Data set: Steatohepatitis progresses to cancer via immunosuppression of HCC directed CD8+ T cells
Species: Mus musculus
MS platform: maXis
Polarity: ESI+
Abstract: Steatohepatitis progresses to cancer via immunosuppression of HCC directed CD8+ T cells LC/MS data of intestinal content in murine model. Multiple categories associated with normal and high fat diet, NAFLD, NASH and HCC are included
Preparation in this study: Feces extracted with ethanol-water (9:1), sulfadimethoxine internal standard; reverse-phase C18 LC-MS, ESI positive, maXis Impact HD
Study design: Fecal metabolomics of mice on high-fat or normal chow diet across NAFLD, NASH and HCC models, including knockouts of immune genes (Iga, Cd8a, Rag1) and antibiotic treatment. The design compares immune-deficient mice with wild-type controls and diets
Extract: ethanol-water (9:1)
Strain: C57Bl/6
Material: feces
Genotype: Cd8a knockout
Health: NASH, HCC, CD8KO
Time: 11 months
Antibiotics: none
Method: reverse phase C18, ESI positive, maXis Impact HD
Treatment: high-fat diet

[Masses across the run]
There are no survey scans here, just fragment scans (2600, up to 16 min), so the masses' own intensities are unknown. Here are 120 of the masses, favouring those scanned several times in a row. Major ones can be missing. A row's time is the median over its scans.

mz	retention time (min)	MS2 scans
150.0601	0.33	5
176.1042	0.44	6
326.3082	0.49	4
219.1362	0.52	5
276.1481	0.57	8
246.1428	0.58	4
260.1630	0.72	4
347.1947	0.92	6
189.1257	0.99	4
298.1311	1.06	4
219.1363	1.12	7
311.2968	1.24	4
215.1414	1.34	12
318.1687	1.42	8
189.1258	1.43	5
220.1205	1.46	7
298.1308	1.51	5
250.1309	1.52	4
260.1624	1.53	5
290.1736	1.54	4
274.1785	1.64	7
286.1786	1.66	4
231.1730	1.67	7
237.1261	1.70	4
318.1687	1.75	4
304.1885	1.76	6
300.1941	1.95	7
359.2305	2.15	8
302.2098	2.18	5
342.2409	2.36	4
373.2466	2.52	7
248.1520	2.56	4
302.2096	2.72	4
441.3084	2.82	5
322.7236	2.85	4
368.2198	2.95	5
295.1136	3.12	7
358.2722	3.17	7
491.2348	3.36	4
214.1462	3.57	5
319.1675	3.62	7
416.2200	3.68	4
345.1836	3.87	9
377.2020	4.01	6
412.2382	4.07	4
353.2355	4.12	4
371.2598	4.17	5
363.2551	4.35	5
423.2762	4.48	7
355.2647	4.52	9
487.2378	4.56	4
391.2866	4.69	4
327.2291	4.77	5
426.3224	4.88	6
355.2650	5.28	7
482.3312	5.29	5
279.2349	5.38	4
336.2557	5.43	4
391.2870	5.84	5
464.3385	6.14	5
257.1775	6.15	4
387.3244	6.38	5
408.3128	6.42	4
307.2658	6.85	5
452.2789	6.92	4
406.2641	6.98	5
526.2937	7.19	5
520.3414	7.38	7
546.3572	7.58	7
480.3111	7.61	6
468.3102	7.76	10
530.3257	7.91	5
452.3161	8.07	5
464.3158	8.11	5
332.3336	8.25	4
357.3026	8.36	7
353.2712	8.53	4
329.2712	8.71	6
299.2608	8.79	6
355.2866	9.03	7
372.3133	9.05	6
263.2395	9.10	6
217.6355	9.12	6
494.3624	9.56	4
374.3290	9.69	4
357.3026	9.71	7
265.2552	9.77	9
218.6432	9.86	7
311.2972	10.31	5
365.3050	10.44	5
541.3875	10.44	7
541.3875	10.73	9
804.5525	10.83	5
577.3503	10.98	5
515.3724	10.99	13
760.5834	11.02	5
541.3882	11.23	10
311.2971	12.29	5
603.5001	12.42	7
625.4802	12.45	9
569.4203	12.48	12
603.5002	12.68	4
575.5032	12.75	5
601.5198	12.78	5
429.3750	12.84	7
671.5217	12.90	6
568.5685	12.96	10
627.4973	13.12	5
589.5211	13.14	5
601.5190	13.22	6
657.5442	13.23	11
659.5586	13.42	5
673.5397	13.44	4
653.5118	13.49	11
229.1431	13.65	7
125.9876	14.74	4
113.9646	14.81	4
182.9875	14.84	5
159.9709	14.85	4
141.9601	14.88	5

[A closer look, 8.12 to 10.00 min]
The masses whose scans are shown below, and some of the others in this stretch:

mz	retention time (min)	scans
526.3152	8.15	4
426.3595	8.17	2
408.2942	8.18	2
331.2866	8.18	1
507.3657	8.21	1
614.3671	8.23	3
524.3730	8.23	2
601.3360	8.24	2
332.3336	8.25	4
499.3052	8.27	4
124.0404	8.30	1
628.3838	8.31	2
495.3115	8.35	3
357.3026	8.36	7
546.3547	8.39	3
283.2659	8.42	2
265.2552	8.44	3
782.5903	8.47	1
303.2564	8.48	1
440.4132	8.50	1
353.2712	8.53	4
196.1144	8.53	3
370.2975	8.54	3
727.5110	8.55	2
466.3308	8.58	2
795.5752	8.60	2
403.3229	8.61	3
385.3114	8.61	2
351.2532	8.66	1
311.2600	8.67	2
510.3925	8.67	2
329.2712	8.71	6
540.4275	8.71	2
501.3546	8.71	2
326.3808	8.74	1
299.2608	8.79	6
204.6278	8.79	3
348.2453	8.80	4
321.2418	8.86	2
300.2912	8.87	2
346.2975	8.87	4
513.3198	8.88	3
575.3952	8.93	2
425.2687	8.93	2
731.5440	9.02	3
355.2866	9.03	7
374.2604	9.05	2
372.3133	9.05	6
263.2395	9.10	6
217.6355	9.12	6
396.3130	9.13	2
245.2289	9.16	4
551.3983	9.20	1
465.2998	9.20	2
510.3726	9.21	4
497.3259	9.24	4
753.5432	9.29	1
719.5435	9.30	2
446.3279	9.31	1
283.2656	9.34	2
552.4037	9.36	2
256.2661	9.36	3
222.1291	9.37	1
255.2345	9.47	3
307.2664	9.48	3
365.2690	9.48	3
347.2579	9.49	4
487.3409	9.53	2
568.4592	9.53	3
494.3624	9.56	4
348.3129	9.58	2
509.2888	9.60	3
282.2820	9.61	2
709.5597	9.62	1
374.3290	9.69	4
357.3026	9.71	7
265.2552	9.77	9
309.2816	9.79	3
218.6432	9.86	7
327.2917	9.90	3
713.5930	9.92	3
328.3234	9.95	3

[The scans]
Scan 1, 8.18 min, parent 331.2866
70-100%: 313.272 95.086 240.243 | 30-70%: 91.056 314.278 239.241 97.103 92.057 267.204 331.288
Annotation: Ion formula C19H39O4+; adduct and structure open. This scan alone may not settle the call.

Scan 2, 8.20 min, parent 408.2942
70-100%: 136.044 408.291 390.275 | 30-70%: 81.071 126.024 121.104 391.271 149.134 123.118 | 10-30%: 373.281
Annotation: Ion C24H42NO2S+, likely [M+H]+ of C24H41NO2S; structure open. This scan alone may not settle the call.
Annotated peaks: m/z 408.291 precursor; m/z 391.271 C24H39O2S+ loss of NH3; m/z 149.134 C11H17+; m/z 136.044 C4H10NO2S+; m/z 123.118 C9H15+; m/z 81.071 C6H9+
Ranked candidates for C24H41NO2S [M+H]+: 0.26 COC(=O)C(N)CSCC=C(C)CCC=C(C)CCC=C(C)CCC=C(C)C; 0.04 COC(=O)C(CS)NCC=C(C)CCC=C(C)CCC=C(C)CCC=C(C)C; 0.03 COC(=O)C(N)CSC(C=C(C)CCC=C(C)C)CC=C(C)CCC=C(C)C; 0.67 none of these

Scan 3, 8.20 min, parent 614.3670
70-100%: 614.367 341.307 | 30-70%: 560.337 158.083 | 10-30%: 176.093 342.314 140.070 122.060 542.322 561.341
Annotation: Losses from the precursor: 3 H2O to 560.337.

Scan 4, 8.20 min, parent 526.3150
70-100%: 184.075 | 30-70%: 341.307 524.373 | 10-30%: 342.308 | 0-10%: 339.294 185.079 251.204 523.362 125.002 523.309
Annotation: Probably LPS 18:0, C24H48NO9P, as [M+H]+.
Annotated peaks: m/z 341.307 C21H41O3+ loss of C3H8NO6P; m/z 339.294 C21H39O3+ loss of C3H10NO6P; m/z 251.204 C16H27O2+; m/z 125.002 C2H6O4P+

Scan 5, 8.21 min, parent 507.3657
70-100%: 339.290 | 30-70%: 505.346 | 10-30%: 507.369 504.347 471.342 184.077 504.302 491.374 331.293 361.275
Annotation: Best ion formula, uncertain: C30H51O6+. This scan alone may not settle the call.

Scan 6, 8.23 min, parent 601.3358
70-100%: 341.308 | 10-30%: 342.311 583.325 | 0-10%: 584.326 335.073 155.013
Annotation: Probably LPI 18:0, C27H53O12P, as [M+H]+.
Annotated peaks: m/z 583.325 C27H52O11P+ loss of H2O; m/z 341.308 C21H41O3+; m/z 335.073 C9H20O11P+

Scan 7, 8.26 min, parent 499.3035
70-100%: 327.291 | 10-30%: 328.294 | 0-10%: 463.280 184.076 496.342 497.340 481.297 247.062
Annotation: Tentatively the lipid LPG 17:0 (C23H47O9P, [M+H]+).
Annotated peaks: m/z 481.297 C23H46O8P+ loss of H2O; m/z 463.280 C23H44O7P+ loss of 2 H2O; m/z 327.291 C20H39O3+ loss of C3H9O6P

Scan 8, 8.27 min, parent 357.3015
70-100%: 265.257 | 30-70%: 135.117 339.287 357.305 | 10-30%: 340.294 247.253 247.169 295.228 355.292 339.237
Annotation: Best ion formula, uncertain: C21H41O4+.

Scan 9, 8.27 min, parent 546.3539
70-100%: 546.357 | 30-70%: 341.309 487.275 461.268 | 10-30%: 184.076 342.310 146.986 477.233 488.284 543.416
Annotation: Tentatively the lipid LPC 18:0 or its isomer PC O-18:0 (C26H54NO7P, [M+Na]+).
Annotated peaks: m/z 546.357 precursor; m/z 461.268 C21H43NaO7P+ loss of C5H11N; m/z 341.309 C21H41O3+; m/z 146.986 C4H4O4P+

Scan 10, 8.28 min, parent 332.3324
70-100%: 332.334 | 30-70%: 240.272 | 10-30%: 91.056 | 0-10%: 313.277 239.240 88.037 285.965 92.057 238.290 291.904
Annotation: [M]+ of C23H42N; a weak lead is Benzyl-dimethyl-tetradecylammonium, CCCCCCCCCCCCCC[N+](C)(C)Cc1ccccc1 or something close to it.
Annotated peaks: m/z 332.334 precursor; m/z 240.272 C16H34N+ loss of C7H8; m/z 91.056 C7H7+

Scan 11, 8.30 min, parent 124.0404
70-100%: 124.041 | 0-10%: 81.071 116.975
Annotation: Ion formula C6H6NO2+; adduct and structure open. This scan alone may not settle the call.

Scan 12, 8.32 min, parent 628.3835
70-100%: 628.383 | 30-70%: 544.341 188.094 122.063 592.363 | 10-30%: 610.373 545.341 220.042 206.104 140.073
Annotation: Losses from the precursor: H2O to 610.373, 2 H2O to 592.363.

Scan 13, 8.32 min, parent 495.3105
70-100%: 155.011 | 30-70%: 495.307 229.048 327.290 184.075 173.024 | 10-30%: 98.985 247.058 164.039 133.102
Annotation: No confident match or formula.

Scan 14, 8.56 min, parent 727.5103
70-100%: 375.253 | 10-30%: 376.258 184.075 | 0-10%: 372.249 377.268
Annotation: Best ion formula, uncertain: C42H72NaO8+.

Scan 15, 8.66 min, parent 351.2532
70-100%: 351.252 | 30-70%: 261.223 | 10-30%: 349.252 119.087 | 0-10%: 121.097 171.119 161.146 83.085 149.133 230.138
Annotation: Probably MG 16:1, C19H36O4, as [M+Na]+. Another ion of the same compound would help confirm this.
Annotated peaks: m/z 351.252 precursor; m/z 171.119 C13H15+; m/z 149.133 C11H17+; m/z 119.087 C9H11+; m/z 83.085 C6H11+

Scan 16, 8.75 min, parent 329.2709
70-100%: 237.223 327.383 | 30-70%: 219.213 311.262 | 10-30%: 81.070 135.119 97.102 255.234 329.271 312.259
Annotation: Elutes with scan 15, and together they fit one molecule, C19H36O4, as [M+Na]+ there and [M+H]+ here. That would make the ion C19H37O4+.
Annotated peaks: m/z 329.271 precursor; m/z 311.262 C19H35O3+ loss of H2O; m/z 255.234 C16H31O2+ loss of C3H6O2; m/z 237.223 C16H29O+ loss of C3H8O3; m/z 219.213 C16H27+; m/z 135.119 C10H15+; m/z 97.102 C7H13+; m/z 81.070 C6H9+

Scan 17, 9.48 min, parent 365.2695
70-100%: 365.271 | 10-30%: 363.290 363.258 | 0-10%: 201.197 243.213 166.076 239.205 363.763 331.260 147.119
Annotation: Best ion formula, uncertain: C20H38NaO4+. Another ion of the same compound would help confirm this.

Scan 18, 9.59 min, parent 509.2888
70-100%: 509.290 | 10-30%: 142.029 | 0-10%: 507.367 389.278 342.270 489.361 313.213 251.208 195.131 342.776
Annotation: Best ion formula, uncertain: C29H42NaO6+. Another ion of the same compound would help confirm this.

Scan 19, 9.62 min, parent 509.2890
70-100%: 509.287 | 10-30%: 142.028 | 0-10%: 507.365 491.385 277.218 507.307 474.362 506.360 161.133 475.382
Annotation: Best ion formula, uncertain: C29H42NaO6+. Another ion of the same compound would help confirm this.

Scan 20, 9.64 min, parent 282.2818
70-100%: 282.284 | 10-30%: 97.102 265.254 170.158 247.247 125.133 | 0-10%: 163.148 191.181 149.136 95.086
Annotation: Probably FA 18:1 amide, C18H35NO, as [M+H]+.

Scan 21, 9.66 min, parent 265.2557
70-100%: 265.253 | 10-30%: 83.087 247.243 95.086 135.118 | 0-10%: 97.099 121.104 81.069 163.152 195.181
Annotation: Ion formula C18H33O+; adduct and structure open. Possibly formed in the source.

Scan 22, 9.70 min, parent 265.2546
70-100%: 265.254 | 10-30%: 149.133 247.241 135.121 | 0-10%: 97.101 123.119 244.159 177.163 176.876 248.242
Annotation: Ion formula C18H33O+; adduct and structure open. Possibly formed in the source.

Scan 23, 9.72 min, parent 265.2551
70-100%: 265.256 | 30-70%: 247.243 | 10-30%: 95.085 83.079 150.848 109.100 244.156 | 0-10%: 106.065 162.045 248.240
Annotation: Best ion formula, uncertain: C18H33O+. Possibly formed in the source.

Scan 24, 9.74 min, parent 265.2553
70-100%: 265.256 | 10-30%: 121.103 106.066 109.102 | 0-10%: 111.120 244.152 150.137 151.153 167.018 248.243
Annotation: Ion formula C18H33O+; adduct and structure open. This scan alone may not settle the call.

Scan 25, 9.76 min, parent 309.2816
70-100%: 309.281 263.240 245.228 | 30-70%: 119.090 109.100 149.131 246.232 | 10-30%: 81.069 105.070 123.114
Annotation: Probably FA 18:2 ethyl ester, C20H36O2, as [M+H]+.
Annotated peaks: m/z 309.281 precursor; m/z 263.240 C18H31O+ loss of C2H6O; m/z 245.228 C18H29+; m/z 109.100 C8H13+; m/z 105.070 C8H9+; m/z 81.069 C6H9+

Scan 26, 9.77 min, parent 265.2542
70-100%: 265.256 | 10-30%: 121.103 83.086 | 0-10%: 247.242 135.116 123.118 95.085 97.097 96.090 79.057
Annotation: Ion C18H33O+, likely [M+H-H2O]+ of C18H34O2; structure open.
Annotated peaks: m/z 247.242 C18H31+ loss of H2O; m/z 135.116 C10H15+ loss of C8H18O; m/z 123.118 C9H15+ loss of C9H18O; m/z 121.103 C9H13+ loss of C9H20O; m/z 95.085 C7H11+ loss of C11H22O; m/z 83.086 C6H11+ loss of C12H22O; m/z 79.057 C6H7+ loss of C12H26O

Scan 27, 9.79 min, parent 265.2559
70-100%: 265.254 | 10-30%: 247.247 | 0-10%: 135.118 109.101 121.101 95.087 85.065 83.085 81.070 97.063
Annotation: Ion formula C18H33O+; adduct and structure open. Possibly formed in the source.
Annotated peaks: m/z 265.254 precursor; m/z 135.118 C10H15+ loss of C8H18O; m/z 121.101 C9H13+ loss of C9H20O; m/z 109.101 C8H13+ loss of C10H20O; m/z 97.063 C6H9O+ loss of C12H24; m/z 95.087 C7H11+ loss of C11H22O; m/z 85.065 C5H9O+ loss of C13H24; m/z 83.085 C6H11+ loss of C12H22O; m/z 81.070 C6H9+ loss of C12H24O

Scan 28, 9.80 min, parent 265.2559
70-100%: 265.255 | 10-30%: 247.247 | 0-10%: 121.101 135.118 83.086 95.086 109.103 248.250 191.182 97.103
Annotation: Ion formula C18H33O+; adduct and structure open. Possibly formed in the source.
Annotated peaks: m/z 265.255 precursor; m/z 191.182 C14H23+ loss of C4H10O; m/z 135.118 C10H15+ loss of C8H18O; m/z 121.101 C9H13+ loss of C9H20O; m/z 109.103 C8H13+ loss of C10H20O; m/z 97.103 C7H13+ loss of C11H20O; m/z 95.086 C7H11+ loss of C11H22O; m/z 83.086 C6H11+ loss of C12H22O

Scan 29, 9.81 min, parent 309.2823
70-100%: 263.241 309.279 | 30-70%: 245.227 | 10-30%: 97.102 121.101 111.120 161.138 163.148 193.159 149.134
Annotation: Tentatively the lipid FA 18:2 ethyl ester (C20H36O2, [M+H]+).
Annotated peaks: m/z 309.279 precursor; m/z 263.241 C18H31O+ loss of C2H6O; m/z 245.227 C18H29+; m/z 193.159 C13H21O+ loss of C7H16O; m/z 163.148 C12H19+ loss of C8H18O2; m/z 149.134 C11H17+ loss of C9H20O2; m/z 121.101 C9H13+ loss of C11H24O2; m/z 97.102 C7H13+

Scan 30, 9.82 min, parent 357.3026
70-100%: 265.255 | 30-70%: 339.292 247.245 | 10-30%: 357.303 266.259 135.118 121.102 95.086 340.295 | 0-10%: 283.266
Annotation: Lipid MG 18:1 (C21H40O4, [M+H]+), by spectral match.
Annotated peaks: m/z 357.303 precursor; m/z 339.292 C21H39O3+ loss of H2O; m/z 283.266 C18H35O2+ loss of C3H6O2; m/z 265.255 C18H33O+ loss of C3H8O3; m/z 247.245 C18H31+; m/z 135.118 C10H15+; m/z 121.102 C9H13+; m/z 95.086 C7H11+

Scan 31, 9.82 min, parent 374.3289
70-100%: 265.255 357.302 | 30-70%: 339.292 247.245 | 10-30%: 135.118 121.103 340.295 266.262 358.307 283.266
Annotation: Comes out with scan 30, and the two masses fit one molecule, C21H40O4, as [M+H]+ there and [M+NH4]+ here. Lipid MG 18:1 (C21H40O4, [M+NH4]+); chains and positions are not fixed.
Annotated peaks: m/z 357.302 C21H41O4+ loss of NH3; m/z 339.292 C21H39O3+ loss of H2O + NH3; m/z 283.266 C18H35O2+ loss of C3H9NO2; m/z 265.255 C18H33O+; m/z 247.245 C18H31+; m/z 135.118 C10H15+; m/z 121.103 C9H13+

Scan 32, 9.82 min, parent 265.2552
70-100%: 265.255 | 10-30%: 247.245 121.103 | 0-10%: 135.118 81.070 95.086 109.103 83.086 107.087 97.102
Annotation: Ion formula C18H33O+; adduct and structure open. Possibly formed in the source.
Annotated peaks: m/z 265.255 precursor; m/z 247.245 C18H31+ loss of H2O; m/z 135.118 C10H15+ loss of C8H18O; m/z 121.103 C9H13+ loss of C9H20O; m/z 109.103 C8H13+ loss of C10H20O; m/z 107.087 C8H11+ loss of C10H22O; m/z 97.102 C7H13+ loss of C11H20O; m/z 95.086 C7H11+ loss of C11H22O; m/z 83.086 C6H11+ loss of C12H22O; m/z 81.070 C6H9+ loss of C12H24O

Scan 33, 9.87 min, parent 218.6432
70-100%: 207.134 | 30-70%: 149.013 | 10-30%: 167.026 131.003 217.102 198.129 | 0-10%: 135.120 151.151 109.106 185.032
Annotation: Unknown.

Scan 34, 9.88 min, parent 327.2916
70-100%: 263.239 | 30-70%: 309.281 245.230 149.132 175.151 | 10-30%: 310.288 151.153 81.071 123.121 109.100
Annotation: Ion formula C20H39O3+; adduct and structure open.
Annotated peaks: m/z 309.281 C20H37O2+ loss of H2O; m/z 263.239 C18H31O+; m/z 245.230 C18H29+; m/z 175.151 C13H19+; m/z 149.132 C11H17+; m/z 109.100 C8H13+; m/z 81.071 C6H9+

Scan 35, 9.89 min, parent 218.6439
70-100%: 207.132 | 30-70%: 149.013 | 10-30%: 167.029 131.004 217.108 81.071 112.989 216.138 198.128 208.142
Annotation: Not annotated.

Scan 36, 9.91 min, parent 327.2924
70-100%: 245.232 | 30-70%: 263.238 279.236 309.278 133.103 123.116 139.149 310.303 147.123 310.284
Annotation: Best ion formula, uncertain: C20H39O3+. Some main peaks are unassigned, so the spectrum may be mixed.

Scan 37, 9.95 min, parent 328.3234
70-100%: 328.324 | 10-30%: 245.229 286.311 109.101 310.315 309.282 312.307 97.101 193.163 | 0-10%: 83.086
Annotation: Best ion formula, uncertain: C20H42NO2+.

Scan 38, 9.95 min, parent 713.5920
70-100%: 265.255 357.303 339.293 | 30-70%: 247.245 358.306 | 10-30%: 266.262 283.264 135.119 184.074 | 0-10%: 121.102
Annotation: Ion formula C42H81O8+; adduct and structure open.
Annotated peaks: m/z 357.303 C21H41O4+; m/z 339.293 C21H39O3+; m/z 283.264 C18H35O2+; m/z 265.255 C18H33O+; m/z 247.245 C18H31+; m/z 135.119 C10H15+; m/z 121.102 C9H13+

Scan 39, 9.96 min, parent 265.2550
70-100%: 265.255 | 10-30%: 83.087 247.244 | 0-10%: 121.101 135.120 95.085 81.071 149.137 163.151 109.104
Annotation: Ion formula C18H33O+; adduct and structure open. Class: Fatty Acyls.
Annotated peaks: m/z 265.255 precursor; m/z 247.244 C18H31+ loss of H2O; m/z 163.151 C12H19+ loss of C6H14O; m/z 121.101 C9H13+ loss of C9H20O; m/z 95.085 C7H11+ loss of C11H22O; m/z 83.087 C6H11+ loss of C12H22O; m/z 81.071 C6H9+ loss of C12H24O

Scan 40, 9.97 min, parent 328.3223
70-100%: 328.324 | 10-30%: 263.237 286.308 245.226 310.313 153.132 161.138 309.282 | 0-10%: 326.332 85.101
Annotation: Best ion formula, uncertain: C20H42NO2+.

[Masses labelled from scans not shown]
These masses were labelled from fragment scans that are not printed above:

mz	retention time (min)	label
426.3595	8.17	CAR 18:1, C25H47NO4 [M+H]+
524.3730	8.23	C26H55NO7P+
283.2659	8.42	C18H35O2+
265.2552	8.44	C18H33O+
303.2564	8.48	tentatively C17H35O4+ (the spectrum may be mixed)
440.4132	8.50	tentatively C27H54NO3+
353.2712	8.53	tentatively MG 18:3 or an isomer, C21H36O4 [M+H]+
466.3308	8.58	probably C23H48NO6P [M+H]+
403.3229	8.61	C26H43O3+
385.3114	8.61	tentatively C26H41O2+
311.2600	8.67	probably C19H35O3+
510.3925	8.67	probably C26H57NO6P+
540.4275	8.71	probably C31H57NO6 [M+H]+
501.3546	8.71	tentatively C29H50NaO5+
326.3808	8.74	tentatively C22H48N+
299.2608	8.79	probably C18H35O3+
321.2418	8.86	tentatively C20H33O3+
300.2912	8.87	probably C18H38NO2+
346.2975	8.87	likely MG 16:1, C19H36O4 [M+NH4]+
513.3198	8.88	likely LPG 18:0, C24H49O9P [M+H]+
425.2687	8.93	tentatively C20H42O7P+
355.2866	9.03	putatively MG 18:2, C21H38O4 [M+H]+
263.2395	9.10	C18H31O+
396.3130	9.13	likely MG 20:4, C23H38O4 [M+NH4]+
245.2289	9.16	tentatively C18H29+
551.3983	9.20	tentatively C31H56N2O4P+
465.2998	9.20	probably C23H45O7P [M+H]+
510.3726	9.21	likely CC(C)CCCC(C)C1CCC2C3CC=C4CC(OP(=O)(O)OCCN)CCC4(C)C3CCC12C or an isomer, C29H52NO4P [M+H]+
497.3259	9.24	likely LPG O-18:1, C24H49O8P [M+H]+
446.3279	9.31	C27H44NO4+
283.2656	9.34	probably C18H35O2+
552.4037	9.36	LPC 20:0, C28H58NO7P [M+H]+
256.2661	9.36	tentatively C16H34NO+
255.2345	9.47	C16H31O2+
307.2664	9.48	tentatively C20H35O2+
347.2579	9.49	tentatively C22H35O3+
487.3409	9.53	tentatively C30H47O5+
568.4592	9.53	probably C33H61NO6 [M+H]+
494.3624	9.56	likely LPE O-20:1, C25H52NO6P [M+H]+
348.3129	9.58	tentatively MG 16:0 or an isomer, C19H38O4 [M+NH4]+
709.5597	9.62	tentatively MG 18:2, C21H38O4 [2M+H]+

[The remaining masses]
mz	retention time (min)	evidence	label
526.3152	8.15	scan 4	likely LPS 18:0, C24H48NO9P [M+H]+
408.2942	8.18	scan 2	probably C24H41NO2S [M+H]+
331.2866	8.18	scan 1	probably C19H39O4+
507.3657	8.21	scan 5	tentatively C30H51O6+
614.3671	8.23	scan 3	not assigned
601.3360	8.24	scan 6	likely LPI 18:0, C27H53O12P [M+H]+
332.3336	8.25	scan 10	tentatively Benzyl-dimethyl-tetradecylammonium or an isomer, C23H42N [M]+, usually a lab contaminant
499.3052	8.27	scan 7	tentatively LPG 17:0, C23H47O9P [M+H]+
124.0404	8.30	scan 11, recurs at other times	probably C6H6NO2+ (perhaps background, or a peak's tail)
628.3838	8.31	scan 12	not assigned
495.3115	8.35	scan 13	not assigned
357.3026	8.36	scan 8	tentatively C21H41O4+
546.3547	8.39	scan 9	tentatively LPC 18:0 or its isomer PC O-18:0, C26H54NO7P [M+Na]+
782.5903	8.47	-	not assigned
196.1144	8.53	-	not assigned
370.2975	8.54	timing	probably [M+NH4]+ of the molecule that gives 353.2712 (tentatively MG 18:3 or an isomer)
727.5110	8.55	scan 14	tentatively C42H72NaO8+
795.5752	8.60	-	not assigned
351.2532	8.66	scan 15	likely MG 16:1, C19H36O4 [M+Na]+
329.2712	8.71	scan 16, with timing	probably [M+H]+ of the molecule that gives 351.2532 (likely MG 16:1)
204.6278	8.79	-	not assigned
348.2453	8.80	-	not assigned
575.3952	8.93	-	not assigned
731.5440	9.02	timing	probably [2M+Na]+ of the molecule that gives 355.2866 (putatively MG 18:2)
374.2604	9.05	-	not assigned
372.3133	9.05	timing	probably [M+NH4]+ of the molecule that gives 355.2866 (putatively MG 18:2)
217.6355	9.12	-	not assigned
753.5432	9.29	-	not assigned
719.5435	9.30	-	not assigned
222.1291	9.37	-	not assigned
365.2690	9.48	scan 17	tentatively C20H38NaO4+
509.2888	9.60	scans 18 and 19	tentatively C29H42NaO6+
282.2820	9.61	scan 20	likely FA 18:1 amide, C18H35NO [M+H]+, usually a lab contaminant
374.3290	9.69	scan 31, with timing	probably [M+NH4]+ of the molecule that gives 357.3026 (putatively MG 18:1)
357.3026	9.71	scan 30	putatively MG 18:1, C21H40O4 [M+H]+
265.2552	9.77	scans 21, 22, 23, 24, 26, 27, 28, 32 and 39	probably C18H34O2 [M+H-H2O]+
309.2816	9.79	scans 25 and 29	likely FA 18:2 ethyl ester, C20H36O2 [M+H]+
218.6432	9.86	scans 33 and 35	not assigned
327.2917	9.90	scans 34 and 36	C20H39O3+
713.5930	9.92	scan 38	C42H81O8+
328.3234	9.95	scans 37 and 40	tentatively C20H42NO2+

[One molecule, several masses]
- At 8.53 min, 2 masses probably come from one molecule, tentatively MG 18:3 or an isomer (C21H36O4): 353.2712 [M+H]+ and 370.2975 [M+NH4]+.
- At 8.66 min, 2 masses probably come from one molecule, likely MG 16:1 (C19H36O4): 351.2532 [M+Na]+ and 329.2712 [M+H]+.
- At 9.03 min, 3 masses probably come from one molecule, putatively MG 18:2 (C21H38O4): 355.2866 [M+H]+, 372.3133 [M+NH4]+ and 731.5440 [2M+Na]+.
- At 9.71 min, 2 masses probably come from one molecule, putatively MG 18:1 (C21H40O4): 357.3026 [M+H]+ and 374.3290 [M+NH4]+.